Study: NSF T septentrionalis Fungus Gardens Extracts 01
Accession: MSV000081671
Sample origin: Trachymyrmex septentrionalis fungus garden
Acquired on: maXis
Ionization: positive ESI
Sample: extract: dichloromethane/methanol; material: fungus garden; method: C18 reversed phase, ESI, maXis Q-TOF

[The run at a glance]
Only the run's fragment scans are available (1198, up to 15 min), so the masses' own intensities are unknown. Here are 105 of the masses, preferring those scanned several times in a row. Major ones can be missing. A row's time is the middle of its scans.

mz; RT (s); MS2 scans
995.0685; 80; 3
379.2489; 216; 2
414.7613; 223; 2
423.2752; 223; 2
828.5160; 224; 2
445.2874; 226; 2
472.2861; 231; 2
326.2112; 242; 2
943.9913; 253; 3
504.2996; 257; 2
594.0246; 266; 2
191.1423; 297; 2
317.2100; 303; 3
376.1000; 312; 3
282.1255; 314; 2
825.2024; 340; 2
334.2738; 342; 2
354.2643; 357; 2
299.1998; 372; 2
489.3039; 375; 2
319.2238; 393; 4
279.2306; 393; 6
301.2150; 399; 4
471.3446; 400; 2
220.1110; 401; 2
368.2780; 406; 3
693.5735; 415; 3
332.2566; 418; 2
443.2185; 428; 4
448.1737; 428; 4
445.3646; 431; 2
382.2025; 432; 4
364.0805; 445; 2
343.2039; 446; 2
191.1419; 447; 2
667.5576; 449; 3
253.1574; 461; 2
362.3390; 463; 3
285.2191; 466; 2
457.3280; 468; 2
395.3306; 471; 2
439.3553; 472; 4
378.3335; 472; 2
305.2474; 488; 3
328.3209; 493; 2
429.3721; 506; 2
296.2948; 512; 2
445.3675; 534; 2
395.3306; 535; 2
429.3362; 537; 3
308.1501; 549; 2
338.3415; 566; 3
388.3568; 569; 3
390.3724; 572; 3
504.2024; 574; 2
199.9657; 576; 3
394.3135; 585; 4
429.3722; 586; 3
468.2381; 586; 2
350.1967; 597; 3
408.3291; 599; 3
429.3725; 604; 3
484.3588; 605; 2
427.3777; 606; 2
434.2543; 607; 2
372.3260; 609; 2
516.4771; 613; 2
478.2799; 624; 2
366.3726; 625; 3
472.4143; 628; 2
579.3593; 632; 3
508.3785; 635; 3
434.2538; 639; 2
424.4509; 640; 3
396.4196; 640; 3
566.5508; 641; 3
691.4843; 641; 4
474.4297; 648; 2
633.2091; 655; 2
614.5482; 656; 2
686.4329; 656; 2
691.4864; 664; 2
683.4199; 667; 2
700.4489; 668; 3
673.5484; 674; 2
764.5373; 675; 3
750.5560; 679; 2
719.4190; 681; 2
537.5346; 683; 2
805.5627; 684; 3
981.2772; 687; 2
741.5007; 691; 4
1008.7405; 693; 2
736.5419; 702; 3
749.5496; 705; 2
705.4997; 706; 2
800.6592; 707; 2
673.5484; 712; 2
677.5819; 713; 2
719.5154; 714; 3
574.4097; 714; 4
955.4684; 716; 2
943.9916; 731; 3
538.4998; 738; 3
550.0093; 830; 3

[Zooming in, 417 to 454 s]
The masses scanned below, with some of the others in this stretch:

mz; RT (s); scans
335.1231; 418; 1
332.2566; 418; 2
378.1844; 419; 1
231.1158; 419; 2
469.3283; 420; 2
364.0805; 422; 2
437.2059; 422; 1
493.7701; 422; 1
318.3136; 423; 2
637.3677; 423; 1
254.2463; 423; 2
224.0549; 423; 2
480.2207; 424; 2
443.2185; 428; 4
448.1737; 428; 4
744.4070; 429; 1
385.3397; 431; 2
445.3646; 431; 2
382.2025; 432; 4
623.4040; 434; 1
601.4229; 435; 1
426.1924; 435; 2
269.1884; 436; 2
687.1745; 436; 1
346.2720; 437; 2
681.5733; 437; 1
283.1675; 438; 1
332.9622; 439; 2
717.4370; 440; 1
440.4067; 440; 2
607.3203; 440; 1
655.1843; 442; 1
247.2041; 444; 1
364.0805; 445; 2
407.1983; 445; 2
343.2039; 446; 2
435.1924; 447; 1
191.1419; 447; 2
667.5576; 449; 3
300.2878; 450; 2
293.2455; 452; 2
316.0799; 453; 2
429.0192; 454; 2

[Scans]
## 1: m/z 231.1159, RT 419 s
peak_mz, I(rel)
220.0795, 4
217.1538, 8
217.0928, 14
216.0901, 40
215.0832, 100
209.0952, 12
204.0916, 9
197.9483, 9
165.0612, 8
Best ion formula, uncertain: C18H15+. The call may need more than this one scan. Much of the strong signal is not assigned to this ion.

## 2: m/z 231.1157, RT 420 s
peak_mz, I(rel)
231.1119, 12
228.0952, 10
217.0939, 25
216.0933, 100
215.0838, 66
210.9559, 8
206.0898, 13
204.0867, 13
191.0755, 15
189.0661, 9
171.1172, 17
Best ion formula, uncertain: C18H15+. The call may need more than this one scan.

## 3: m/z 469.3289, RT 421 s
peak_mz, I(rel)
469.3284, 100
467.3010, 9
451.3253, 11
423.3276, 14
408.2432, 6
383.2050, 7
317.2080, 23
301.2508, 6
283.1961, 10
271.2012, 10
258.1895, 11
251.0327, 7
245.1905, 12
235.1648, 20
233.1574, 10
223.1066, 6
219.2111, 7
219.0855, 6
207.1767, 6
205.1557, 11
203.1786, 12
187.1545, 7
Best ion formula, uncertain: C30H45O4+. A better scan would help confirm this.

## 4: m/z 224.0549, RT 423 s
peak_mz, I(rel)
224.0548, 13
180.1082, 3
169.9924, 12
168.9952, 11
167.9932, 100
C11H14NS2+; most likely C11H13NS2 as [M+H]+. No structure assigned. A better scan would help confirm this.
Possible structures for C11H13NS2 [M+H]+ (probability): 2-tert-butylsulfanyl-1,3-benzothiazole, CC(C)(C)Sc1nc2ccccc2s1 (0.17); Butylcaptax, CCCCSc1nc2ccccc2s1 (0.05); 2-butan-2-ylsulfanyl-1,3-benzothiazole, CCC(C)Sc1nc2ccccc2s1 (0.03); other (0.75)
Fragment ions: 167.9932: C7H6NS2+; 224.0548: C11H14NS2+ precursor

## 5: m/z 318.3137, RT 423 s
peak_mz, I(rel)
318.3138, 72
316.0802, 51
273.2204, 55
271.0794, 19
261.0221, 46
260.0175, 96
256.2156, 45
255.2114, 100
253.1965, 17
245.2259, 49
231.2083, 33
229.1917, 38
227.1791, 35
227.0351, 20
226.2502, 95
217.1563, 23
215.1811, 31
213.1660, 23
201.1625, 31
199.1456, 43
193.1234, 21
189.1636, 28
Best ion formula, uncertain: C22H40N+. A better scan would help confirm this. Much of the strong signal is not assigned to this ion.

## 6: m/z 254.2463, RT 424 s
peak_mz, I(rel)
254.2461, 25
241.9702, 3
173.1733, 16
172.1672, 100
The ion is C16H32NO+. A better scan would help confirm this. Much of the strong signal is not assigned to this ion.

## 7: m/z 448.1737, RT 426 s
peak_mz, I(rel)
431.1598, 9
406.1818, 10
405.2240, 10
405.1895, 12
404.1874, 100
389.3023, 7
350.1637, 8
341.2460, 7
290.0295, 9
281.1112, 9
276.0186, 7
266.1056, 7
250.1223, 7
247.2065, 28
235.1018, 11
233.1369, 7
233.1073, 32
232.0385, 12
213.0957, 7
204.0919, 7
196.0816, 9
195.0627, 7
Best ion formula, uncertain: C24H27NNaO6+. A better scan would help confirm this.

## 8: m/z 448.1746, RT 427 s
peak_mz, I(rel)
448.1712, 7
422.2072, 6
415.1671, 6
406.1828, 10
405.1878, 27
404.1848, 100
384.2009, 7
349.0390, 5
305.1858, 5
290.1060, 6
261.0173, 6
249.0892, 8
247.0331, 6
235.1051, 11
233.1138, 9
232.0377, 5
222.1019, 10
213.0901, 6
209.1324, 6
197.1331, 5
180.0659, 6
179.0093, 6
Best ion formula, uncertain: C24H27NNaO6+. A better scan would help confirm this.
Fragment ions: 180.0659: C9H10NO3+; 197.1331: C15H17+; 209.1324: C16H17+; 213.0901: C14H13O2+; 232.0377: C13H7NNaO2+; 233.1138: C12H18NaO3+; 249.0892: C15H14NaO2+; 404.1848: C23H27NNaO4+; 448.1712: C24H27NNaO6+ precursor

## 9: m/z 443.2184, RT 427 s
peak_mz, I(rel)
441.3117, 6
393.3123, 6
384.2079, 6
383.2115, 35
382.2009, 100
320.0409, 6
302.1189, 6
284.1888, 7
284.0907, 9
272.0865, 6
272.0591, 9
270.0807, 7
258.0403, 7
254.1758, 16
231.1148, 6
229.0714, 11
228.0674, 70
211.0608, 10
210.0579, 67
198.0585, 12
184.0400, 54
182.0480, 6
Best ion formula, uncertain: C24H31N2O6+. Another ion of the same compound would help confirm this.
Fragment ions: 184.0400: C11H6NO2+; 254.1758: C14H24NO3+; 258.0403: C13H8NO5+; 284.0907: C16H14NO4+; 382.2009: C23H28NO4+

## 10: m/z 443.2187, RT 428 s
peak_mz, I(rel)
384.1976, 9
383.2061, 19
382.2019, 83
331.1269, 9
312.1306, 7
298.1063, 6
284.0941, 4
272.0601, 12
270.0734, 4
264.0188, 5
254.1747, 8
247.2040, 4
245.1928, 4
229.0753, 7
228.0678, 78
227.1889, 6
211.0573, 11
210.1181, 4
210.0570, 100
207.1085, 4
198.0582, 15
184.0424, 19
Best ion formula, uncertain: C24H31N2O6+. Another ion of the same compound would help confirm this.

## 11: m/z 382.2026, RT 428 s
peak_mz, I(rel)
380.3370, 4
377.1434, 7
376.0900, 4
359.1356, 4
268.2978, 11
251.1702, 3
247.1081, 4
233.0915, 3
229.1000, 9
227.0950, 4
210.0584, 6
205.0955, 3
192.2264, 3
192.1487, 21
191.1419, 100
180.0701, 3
Best ion formula, uncertain: C20H32NO4S+. A better scan would help confirm this.
Fragment ions: 191.1419: C13H19O+; 210.0584: C10H12NO2S+

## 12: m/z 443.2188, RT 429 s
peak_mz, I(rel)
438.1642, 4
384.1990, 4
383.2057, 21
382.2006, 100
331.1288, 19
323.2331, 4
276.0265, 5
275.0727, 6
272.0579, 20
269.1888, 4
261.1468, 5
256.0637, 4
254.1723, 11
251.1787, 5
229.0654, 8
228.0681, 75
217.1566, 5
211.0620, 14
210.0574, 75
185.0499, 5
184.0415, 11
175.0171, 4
Best ion formula, uncertain: C24H31N2O6+. Another ion of the same compound would help confirm this.
Fragment ions: 229.0654: C17H9O+; 251.1787: C19H23+; 269.1888: C19H25O+; 331.1288: C17H19N2O5+; 382.2006: C23H28NO4+

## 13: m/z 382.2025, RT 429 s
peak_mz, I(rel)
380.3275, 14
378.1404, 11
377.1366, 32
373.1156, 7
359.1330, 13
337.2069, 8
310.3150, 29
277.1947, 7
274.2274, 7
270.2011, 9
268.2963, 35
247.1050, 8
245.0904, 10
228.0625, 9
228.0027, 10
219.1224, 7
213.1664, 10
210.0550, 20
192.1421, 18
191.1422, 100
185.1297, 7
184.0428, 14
Best ion formula, uncertain: C20H32NO4S+. A better scan would help confirm this.

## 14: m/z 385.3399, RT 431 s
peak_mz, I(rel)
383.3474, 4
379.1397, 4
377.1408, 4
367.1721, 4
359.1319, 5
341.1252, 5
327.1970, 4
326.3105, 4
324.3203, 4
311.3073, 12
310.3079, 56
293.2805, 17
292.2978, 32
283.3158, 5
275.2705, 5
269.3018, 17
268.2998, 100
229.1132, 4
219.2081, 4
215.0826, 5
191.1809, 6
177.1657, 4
Best ion formula, uncertain: C22H45N2O3+. A better scan would help confirm this.

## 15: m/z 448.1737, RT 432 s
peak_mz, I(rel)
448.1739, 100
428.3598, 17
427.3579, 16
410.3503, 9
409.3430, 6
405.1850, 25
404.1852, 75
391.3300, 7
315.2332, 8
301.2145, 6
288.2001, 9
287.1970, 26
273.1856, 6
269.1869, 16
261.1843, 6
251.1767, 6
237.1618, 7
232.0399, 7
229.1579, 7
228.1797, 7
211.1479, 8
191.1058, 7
Best ion formula, uncertain: C24H27NNaO6+. A better scan would help confirm this.

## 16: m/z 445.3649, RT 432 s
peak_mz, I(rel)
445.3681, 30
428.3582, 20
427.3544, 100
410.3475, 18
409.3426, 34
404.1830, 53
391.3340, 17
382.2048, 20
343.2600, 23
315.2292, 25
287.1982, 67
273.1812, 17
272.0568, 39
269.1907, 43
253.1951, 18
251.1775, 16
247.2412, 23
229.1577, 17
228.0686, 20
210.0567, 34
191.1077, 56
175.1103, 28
The ion is C29H49O3+. A better scan would help confirm this.

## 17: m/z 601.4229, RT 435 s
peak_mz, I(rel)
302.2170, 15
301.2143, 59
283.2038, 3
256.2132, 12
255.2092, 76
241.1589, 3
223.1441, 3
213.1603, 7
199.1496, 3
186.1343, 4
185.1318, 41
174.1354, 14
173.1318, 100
Best ion formula, uncertain: C40H57O4+. A better scan would help confirm this.

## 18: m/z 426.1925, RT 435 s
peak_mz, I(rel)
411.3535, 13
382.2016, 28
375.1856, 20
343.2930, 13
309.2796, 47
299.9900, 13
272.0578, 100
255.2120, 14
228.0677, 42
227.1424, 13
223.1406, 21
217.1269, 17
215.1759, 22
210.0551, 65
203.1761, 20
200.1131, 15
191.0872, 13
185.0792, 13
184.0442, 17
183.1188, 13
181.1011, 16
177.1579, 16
Best ion formula, uncertain: C24H28NO6+. Another ion of the same compound would help confirm this.

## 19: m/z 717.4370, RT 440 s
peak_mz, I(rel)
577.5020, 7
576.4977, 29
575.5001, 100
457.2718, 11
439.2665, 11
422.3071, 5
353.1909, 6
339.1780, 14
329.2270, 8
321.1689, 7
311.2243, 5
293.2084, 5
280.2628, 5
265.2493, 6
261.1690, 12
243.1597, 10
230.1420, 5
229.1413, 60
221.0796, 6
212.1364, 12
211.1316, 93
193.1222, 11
Best ion formula, uncertain: C37H65O13+. A better scan would help confirm this.

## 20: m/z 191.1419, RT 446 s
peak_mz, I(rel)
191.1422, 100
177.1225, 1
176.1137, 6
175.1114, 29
C13H19O+; most likely C13H18O as [M+H]+. No structure assigned.
Possible structures for C13H18O [M+H]+ (probability): 1-(4-pentylphenyl)ethanone, CCCCCc1ccc(C(C)=O)cc1 (0.31); other (0.69)
Fragment ions: 175.1114: C12H15O+; 191.1422: C13H19O+ precursor

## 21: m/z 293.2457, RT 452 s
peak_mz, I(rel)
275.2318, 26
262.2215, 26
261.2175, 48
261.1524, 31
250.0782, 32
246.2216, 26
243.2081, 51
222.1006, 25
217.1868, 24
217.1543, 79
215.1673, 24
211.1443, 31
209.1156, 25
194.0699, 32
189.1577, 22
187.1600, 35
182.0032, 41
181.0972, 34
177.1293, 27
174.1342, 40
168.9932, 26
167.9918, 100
No confident formula. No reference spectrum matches.

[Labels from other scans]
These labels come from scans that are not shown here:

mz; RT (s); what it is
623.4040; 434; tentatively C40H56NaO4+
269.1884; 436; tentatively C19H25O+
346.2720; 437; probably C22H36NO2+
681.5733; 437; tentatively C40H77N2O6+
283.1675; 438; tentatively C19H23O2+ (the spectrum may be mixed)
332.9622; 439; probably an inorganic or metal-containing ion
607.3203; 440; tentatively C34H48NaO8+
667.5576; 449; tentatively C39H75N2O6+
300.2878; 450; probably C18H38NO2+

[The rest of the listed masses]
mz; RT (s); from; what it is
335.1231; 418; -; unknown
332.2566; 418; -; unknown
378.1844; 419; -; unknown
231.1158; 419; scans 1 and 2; tentatively C18H15+ (the spectrum may be mixed)
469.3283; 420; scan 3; tentatively C30H45O4+
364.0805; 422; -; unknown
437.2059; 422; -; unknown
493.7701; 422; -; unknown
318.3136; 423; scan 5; tentatively C22H40N+ (the spectrum may be mixed)
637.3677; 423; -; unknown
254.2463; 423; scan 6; probably C16H32NO+ (the spectrum may be mixed)
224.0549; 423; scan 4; probably C11H13NS2 [M+H]+
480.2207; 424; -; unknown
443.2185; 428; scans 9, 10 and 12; tentatively C24H31N2O6+
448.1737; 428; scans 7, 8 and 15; tentatively C24H27NNaO6+
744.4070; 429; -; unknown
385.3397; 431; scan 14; tentatively C22H45N2O3+
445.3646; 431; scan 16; probably C29H49O3+
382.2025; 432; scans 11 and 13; tentatively C20H32NO4S+
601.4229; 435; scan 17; tentatively C40H57O4+
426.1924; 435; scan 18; tentatively C24H28NO6+
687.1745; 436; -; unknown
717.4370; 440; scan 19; tentatively C37H65O13+
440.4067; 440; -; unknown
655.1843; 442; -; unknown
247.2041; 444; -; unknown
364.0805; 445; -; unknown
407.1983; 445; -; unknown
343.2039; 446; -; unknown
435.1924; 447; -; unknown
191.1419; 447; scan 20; probably C13H18O [M+H]+
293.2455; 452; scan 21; unknown
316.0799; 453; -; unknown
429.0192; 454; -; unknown